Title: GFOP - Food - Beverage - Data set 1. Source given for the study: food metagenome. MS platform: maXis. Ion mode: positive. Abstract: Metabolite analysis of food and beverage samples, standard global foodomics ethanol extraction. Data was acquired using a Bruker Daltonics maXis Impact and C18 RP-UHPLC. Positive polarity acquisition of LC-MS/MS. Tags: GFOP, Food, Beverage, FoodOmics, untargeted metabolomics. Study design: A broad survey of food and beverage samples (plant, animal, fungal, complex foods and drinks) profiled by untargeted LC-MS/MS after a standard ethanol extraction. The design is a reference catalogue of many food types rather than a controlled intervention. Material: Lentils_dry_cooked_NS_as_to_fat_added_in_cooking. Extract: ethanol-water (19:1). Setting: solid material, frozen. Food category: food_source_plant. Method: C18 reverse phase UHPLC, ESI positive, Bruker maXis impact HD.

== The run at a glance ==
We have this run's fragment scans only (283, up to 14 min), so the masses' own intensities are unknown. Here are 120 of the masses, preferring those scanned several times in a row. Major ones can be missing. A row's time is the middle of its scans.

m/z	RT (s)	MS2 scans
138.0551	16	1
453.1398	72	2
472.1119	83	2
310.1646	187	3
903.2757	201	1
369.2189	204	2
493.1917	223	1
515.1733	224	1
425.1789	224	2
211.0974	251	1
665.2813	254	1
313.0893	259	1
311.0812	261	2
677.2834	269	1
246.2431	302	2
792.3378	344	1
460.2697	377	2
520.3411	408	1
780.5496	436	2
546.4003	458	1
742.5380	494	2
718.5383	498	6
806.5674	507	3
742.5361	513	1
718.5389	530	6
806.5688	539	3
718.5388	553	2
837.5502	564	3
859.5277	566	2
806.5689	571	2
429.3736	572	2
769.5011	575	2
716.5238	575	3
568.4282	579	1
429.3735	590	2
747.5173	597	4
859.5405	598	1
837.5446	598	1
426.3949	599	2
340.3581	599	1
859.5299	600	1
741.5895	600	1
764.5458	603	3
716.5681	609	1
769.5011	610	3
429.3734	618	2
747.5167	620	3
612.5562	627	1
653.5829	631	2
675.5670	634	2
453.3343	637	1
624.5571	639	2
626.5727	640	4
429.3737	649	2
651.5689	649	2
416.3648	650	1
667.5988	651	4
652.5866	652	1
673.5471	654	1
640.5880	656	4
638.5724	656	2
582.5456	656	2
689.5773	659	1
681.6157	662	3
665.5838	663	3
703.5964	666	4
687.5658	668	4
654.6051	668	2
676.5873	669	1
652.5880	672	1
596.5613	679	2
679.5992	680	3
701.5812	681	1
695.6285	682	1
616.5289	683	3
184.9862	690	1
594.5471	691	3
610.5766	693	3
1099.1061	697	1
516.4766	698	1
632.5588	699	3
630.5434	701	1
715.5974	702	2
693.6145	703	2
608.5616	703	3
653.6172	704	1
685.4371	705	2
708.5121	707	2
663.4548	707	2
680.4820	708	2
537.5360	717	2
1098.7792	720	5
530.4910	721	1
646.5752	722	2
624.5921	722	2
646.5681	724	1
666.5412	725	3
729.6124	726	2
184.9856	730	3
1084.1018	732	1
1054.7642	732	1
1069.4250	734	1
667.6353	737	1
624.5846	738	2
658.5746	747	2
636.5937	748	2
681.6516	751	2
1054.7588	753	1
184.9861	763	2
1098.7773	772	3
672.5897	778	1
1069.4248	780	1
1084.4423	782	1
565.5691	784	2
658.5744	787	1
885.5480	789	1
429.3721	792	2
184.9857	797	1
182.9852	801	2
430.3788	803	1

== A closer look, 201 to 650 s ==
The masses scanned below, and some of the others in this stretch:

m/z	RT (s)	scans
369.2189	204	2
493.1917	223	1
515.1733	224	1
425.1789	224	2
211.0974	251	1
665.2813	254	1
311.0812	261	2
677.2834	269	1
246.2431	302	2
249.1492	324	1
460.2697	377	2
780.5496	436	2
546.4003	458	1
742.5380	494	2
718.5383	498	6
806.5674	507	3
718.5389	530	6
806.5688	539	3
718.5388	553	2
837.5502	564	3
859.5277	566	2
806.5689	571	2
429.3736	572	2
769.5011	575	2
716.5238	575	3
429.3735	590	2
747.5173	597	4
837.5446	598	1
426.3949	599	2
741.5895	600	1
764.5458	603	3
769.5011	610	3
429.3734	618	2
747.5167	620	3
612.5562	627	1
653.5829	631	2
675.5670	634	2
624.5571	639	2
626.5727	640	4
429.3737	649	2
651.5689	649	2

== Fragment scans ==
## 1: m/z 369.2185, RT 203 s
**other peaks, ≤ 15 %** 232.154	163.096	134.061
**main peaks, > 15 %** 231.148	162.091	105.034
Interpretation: Likely formula C22H28N2O3 ([M+H]+, ion C22H29N2O3+). Estimated probability 0.98.
Peak formulas, by exact mass:
- 105.034 = C7H5O+
- 162.091 = C10H12NO+
- 231.148 = C14H19N2O+

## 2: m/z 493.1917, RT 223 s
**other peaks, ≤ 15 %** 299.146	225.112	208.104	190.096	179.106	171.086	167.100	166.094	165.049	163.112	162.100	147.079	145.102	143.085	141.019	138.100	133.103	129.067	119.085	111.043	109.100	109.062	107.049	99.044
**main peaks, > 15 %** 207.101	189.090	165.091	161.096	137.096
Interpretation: Composition C21H33O13+; not identified further. Estimated probability 0.93.
Peak formulas, by exact mass:
- 107.049 = C7H7O+
- 109.100 = C8H13+
- 137.096 = C9H13O+
- 141.019 = C6H5O4+
- 143.085 = C11H11+
- 147.079 = C10H11O+
- 161.096 = C11H13O+
- 165.091 = C10H13O2+
- 179.106 = C11H15O2+
- 189.090 = C12H13O2+
- 207.101 = C12H15O3+
- 225.112 = C12H17O4+

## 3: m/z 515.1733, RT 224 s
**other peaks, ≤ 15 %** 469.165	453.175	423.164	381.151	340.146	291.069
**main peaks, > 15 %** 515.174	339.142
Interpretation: Tentative composition C21H32NaO13+. Estimated probability 0.70.
Peak formulas, by exact mass:
- 339.142 = C15H24NaO7+
- 381.151 = C17H26NaO8+
- 453.175 = C20H30NaO10+ (CH2O3 lost)
- 469.165 = C20H30NaO11+ (CH2O2 lost)
- 515.174 = C21H32NaO13+ precursor

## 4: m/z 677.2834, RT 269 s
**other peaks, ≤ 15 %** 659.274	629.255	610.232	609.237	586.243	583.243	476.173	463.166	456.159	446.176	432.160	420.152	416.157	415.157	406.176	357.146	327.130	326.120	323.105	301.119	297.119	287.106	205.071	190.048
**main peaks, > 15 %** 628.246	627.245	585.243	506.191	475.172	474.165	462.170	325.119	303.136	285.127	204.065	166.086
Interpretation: Likely formula C35H40N4O10 ([M+H]+, ion C35H41N4O10+). Estimated probability 0.99. Likely class: Tetrapyrroles and derivatives.
Candidates for C35H40N4O10 [M+H]+, with the chance of each:
- Ep-PxB-3, COC(=O)C1C(=O)c2c([nH]c(Cc3[nH]c(C=O)c(C)c3CCO)c2C)C1c1[nH]c(C=C2NC(=O)C(C(O)CO)=C2C)c(C)c1CCC(=O)O (in silico): 11%
- none of these: 89%
Peak formulas, by exact mass:
- 166.086 = C9H12NO2+
- 204.065 = C11H10NO3+
- 285.127 = C21H17O+
- 301.119 = C16H17N2O4+
- 325.119 = C18H17N2O4+
- 406.176 = C23H24N3O4+
- 416.157 = C18H26NO10+
- 432.160 = C17H26N3O10+
- 446.176 = C18H28N3O10+
- 462.170 = C25H24N3O6+
- 474.165 = C26H24N3O6+
- 506.191 = C27H28N3O7+
- 585.243 = C30H37N2O10+ (C5H4N2 lost)
- 609.237 = C34H33N4O7+
- 627.245 = C34H35N4O8+
- 659.274 = C35H39N4O9+ (H2O lost)

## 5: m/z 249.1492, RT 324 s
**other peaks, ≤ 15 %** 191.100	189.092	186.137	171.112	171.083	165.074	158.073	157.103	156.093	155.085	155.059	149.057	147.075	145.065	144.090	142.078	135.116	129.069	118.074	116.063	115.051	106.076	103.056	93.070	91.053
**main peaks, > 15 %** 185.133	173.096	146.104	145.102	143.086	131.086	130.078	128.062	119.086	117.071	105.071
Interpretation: Likely formula C15H20O3 ([M+H]+, ion C15H21O3+). Estimated probability 0.90. Likely class: Prenol lipids.
Peak formulas, by exact mass:
- 91.053 = C7H7+
- 93.070 = C7H9+
- 105.071 = C8H9+
- 117.071 = C9H9+
- 119.086 = C9H11+
- 131.086 = C10H11+
- 135.116 = C10H15+
- 143.086 = C11H11+
- 145.065 = C10H9O+
- 145.102 = C11H13+
- 155.085 = C12H11+
- 173.096 = C12H13O+ (C3H8O2 lost)
- 185.133 = C14H17+ (CH2O2 + H2O lost)
- 189.092 = C12H13O2+ (C3H8O lost)

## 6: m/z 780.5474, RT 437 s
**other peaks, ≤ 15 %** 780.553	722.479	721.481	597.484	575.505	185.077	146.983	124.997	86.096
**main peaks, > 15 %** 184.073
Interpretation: Tentative composition C42H80NNaO8P+. Estimated probability 0.62. Likely class: Glycerophospholipids.
Peak formulas, by exact mass:
- 721.481 = C39H71NaO8P+ (C3H9N lost)
- 722.479 = C38H70NNaO8P+ (C4H10 lost)
- 780.553 = C42H80NNaO8P+ precursor

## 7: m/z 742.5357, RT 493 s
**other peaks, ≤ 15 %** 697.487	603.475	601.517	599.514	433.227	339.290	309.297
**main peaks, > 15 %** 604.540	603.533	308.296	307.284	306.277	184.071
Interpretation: Tentative composition C41H77NO8P+. Estimated probability 0.68. Likely class: Glycerophospholipids.
Peak formulas, by exact mass:
- 306.277 = C20H36NO+
- 308.296 = C20H38NO+
- 339.290 = C21H39O3+
- 599.514 = C36H72O4P+
- 601.517 = C39H69O4+
- 603.475 = C34H68O6P+
- 603.533 = C39H71O4+

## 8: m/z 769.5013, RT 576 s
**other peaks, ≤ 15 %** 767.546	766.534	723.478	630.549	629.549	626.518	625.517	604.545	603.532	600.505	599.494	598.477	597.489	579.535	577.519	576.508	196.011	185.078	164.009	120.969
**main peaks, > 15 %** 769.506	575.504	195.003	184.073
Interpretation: Tentative composition C40H75NaO10P+.
Peak formulas, by exact mass:
- 195.003 = C3H9NaO6P+
- 629.549 = C39H74NaO4+
- 769.506 = C40H75NaO10P+ precursor

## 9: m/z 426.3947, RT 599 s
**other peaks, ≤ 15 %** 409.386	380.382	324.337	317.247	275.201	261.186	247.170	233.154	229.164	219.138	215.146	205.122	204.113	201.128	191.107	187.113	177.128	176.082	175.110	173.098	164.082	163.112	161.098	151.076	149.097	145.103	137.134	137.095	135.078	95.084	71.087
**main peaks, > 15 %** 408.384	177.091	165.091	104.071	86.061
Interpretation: Ion C26H52NO3+; neutral C26H51NO3, RDBE 2; structure open.
Peak formulas, by exact mass:
- 86.061 = C4H8NO+
- 95.084 = C7H11+
- 104.071 = C4H10NO2+
- 137.095 = C9H13O+
- 149.097 = C10H13O+
- 163.112 = C11H15O+
- 165.091 = C10H13O2+
- 408.384 = C26H50NO2+ (H2O lost)

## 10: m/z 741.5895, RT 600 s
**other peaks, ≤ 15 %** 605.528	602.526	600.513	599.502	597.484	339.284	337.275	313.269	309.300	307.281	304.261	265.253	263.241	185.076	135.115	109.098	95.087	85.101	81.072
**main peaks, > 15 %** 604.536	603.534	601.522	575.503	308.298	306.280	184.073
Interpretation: The ion is best explained as C42H82N2O6P+.
Peak formulas, by exact mass:
- 184.073 = C5H15NO4P+
- 265.253 = C18H33O+
- 306.280 = C20H36NO+
- 600.513 = C35H71NO4P+

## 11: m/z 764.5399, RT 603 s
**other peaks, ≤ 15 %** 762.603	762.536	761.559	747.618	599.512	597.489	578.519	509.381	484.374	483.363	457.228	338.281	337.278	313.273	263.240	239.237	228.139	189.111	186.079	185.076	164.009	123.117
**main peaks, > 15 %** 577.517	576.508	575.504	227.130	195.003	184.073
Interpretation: Composition C40H79NO10P+; not identified further. Estimated probability 0.98. Likely class: Glycerophospholipids.
Peak formulas, by exact mass:
- 123.117 = C9H15+
- 184.073 = C5H15NO4P+
- 189.111 = C9H17O4+
- 227.130 = C12H19O4+
- 228.139 = C15H18NO+
- 239.237 = C16H31O+
- 313.273 = C19H37O3+
- 338.281 = C17H41NO3P+
- 483.363 = C28H52O4P+
- 484.374 = C24H55NO6P+
- 509.381 = C30H53O6+
- 575.504 = C37H67O4+
- 577.517 = C37H69O4+

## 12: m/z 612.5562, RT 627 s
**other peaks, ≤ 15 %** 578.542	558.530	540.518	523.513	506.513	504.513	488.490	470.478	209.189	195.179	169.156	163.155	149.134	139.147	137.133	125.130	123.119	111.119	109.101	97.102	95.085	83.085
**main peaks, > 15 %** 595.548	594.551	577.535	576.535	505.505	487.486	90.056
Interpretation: Likely formula C37H73NO5 ([M+H]+, ion C37H74NO5+). Estimated probability 0.97.
Peak formulas, by exact mass:
- 83.085 = C6H11+
- 90.056 = C3H8NO2+
- 95.085 = C7H11+
- 97.102 = C7H13+
- 109.101 = C8H13+
- 137.133 = C10H17+
- 149.134 = C11H17+
- 209.189 = C14H25O+
- 487.486 = C34H63O+
- 504.513 = C34H66NO+
- 540.518 = C37H66NO+
- 558.530 = C37H68NO2+ (3 H2O lost)
- 576.535 = C37H70NO3+ (2 H2O lost)
- 594.551 = C37H72NO4+ (H2O lost)

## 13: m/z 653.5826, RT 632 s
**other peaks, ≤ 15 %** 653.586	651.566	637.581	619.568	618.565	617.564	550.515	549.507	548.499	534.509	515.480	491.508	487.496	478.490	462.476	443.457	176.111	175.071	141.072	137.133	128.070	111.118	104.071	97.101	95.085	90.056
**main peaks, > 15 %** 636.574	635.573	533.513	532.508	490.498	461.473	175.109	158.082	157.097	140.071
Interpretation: Likely formula C39H76N2O5 ([M+H]+, ion C39H77N2O5+). Estimated probability 0.97.
Peak formulas, by exact mass:
- 104.071 = C4H10NO2+
- 128.070 = C6H10NO2+
- 140.071 = C7H10NO2+
- 157.097 = C7H13N2O2+
- 158.082 = C7H12NO3+
- 175.109 = C7H15N2O3+
- 461.473 = C32H61O+
- 490.498 = C33H64NO+
- 515.480 = C30H63N2O4+
- 532.508 = C35H66NO2+
- 617.564 = C39H73N2O3+ (2 H2O lost)
- 635.573 = C39H75N2O4+ (H2O lost)
- 653.586 = C39H77N2O5+ precursor

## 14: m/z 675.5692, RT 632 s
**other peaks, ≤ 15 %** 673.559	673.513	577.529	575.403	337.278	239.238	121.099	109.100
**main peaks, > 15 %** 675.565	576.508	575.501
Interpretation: Appears at about the same time as scan 13, and the two masses fit one molecule, C39H76N2O5, as [M+H]+ there and [M+Na]+ here. So this ion is probably C39H76N2NaO5+.
Peak formulas, by exact mass:
- 239.238 = C16H31O+

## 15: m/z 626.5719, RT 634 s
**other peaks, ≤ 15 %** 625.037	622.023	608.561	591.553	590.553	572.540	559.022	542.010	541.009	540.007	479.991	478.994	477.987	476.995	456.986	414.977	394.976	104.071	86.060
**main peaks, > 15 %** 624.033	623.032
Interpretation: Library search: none. No formula scored well. Neutral losses: 2 H2O to 590.553. Low-mass fragments fit 104.071 C4H10NO2+.

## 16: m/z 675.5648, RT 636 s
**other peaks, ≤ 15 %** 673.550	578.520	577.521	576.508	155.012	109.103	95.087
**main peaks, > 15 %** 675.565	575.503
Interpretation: Elutes with scan 13, and together they fit one molecule, C39H76N2O5, as [M+H]+ there and [M+Na]+ here. Going by this scan only: Likely inorganic or metal-containing ion. Estimated probability 0.80.

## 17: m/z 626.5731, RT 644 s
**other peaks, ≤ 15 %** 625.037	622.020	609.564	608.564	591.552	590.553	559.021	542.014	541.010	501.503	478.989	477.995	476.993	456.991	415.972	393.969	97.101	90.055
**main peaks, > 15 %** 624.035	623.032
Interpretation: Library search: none. No formula scored well. Neutral losses: 2 H2O to 590.553. Low-mass fragments fit 90.055 C3H8NO2+.

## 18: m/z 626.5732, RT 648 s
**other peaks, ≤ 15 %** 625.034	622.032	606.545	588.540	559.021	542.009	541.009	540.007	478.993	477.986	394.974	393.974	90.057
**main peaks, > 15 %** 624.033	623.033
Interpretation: Composition C38H76NO5+; not identified further. A better scan would help confirm this. Some main peaks are unassigned, so the spectrum may be mixed.

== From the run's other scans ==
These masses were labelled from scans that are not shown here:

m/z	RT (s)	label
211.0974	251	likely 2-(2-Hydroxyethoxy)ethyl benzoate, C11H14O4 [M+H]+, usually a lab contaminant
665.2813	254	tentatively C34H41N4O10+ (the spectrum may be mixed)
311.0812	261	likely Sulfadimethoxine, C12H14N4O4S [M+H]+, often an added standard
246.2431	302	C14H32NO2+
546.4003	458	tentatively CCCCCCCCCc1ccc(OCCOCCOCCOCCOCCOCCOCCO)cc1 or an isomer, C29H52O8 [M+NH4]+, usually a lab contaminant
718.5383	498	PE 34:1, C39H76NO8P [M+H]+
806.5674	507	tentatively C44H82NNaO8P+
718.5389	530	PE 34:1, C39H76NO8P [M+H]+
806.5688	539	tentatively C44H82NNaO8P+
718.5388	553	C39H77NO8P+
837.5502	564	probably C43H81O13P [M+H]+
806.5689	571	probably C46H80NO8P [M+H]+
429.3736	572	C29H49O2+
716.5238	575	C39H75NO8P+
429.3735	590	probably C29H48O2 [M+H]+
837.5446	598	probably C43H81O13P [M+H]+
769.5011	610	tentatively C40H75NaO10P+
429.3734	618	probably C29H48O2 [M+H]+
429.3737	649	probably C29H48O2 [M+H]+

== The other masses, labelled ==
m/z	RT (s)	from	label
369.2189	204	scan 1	probably C22H28N2O3 [M+H]+
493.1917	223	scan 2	C21H33O13+
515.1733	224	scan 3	tentatively C21H32NaO13+
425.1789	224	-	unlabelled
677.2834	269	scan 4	probably C35H40N4O10 [M+H]+
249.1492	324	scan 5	probably C15H20O3 [M+H]+
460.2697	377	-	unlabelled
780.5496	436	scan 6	tentatively C42H80NNaO8P+
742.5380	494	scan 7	tentatively C41H77NO8P+
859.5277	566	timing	probably [M+Na]+ of the molecule that gives 837.5502 (C43H81O13P)
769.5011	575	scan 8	tentatively C40H75NaO10P+
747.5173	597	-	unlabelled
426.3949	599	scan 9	C26H52NO3+
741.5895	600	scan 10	C42H82N2O6P+
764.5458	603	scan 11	C40H79NO10P+
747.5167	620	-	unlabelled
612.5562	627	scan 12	probably C37H73NO5 [M+H]+
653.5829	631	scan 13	probably C39H76N2O5 [M+H]+
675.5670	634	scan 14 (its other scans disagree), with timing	probably [M+Na]+ of the molecule that gives 653.5829 (C39H76N2O5)
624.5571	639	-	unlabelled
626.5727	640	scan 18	probably C38H76NO5+ (the spectrum may be mixed)
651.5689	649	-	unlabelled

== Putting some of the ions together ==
- At 564 s, 2 masses probably come from one molecule, C43H81O13P: 837.5502 [M+H]+ and 859.5277 [M+Na]+.
- At 631 s, 2 masses probably come from one molecule, C39H76N2O5: 653.5829 [M+H]+ and 675.5670 [M+Na]+.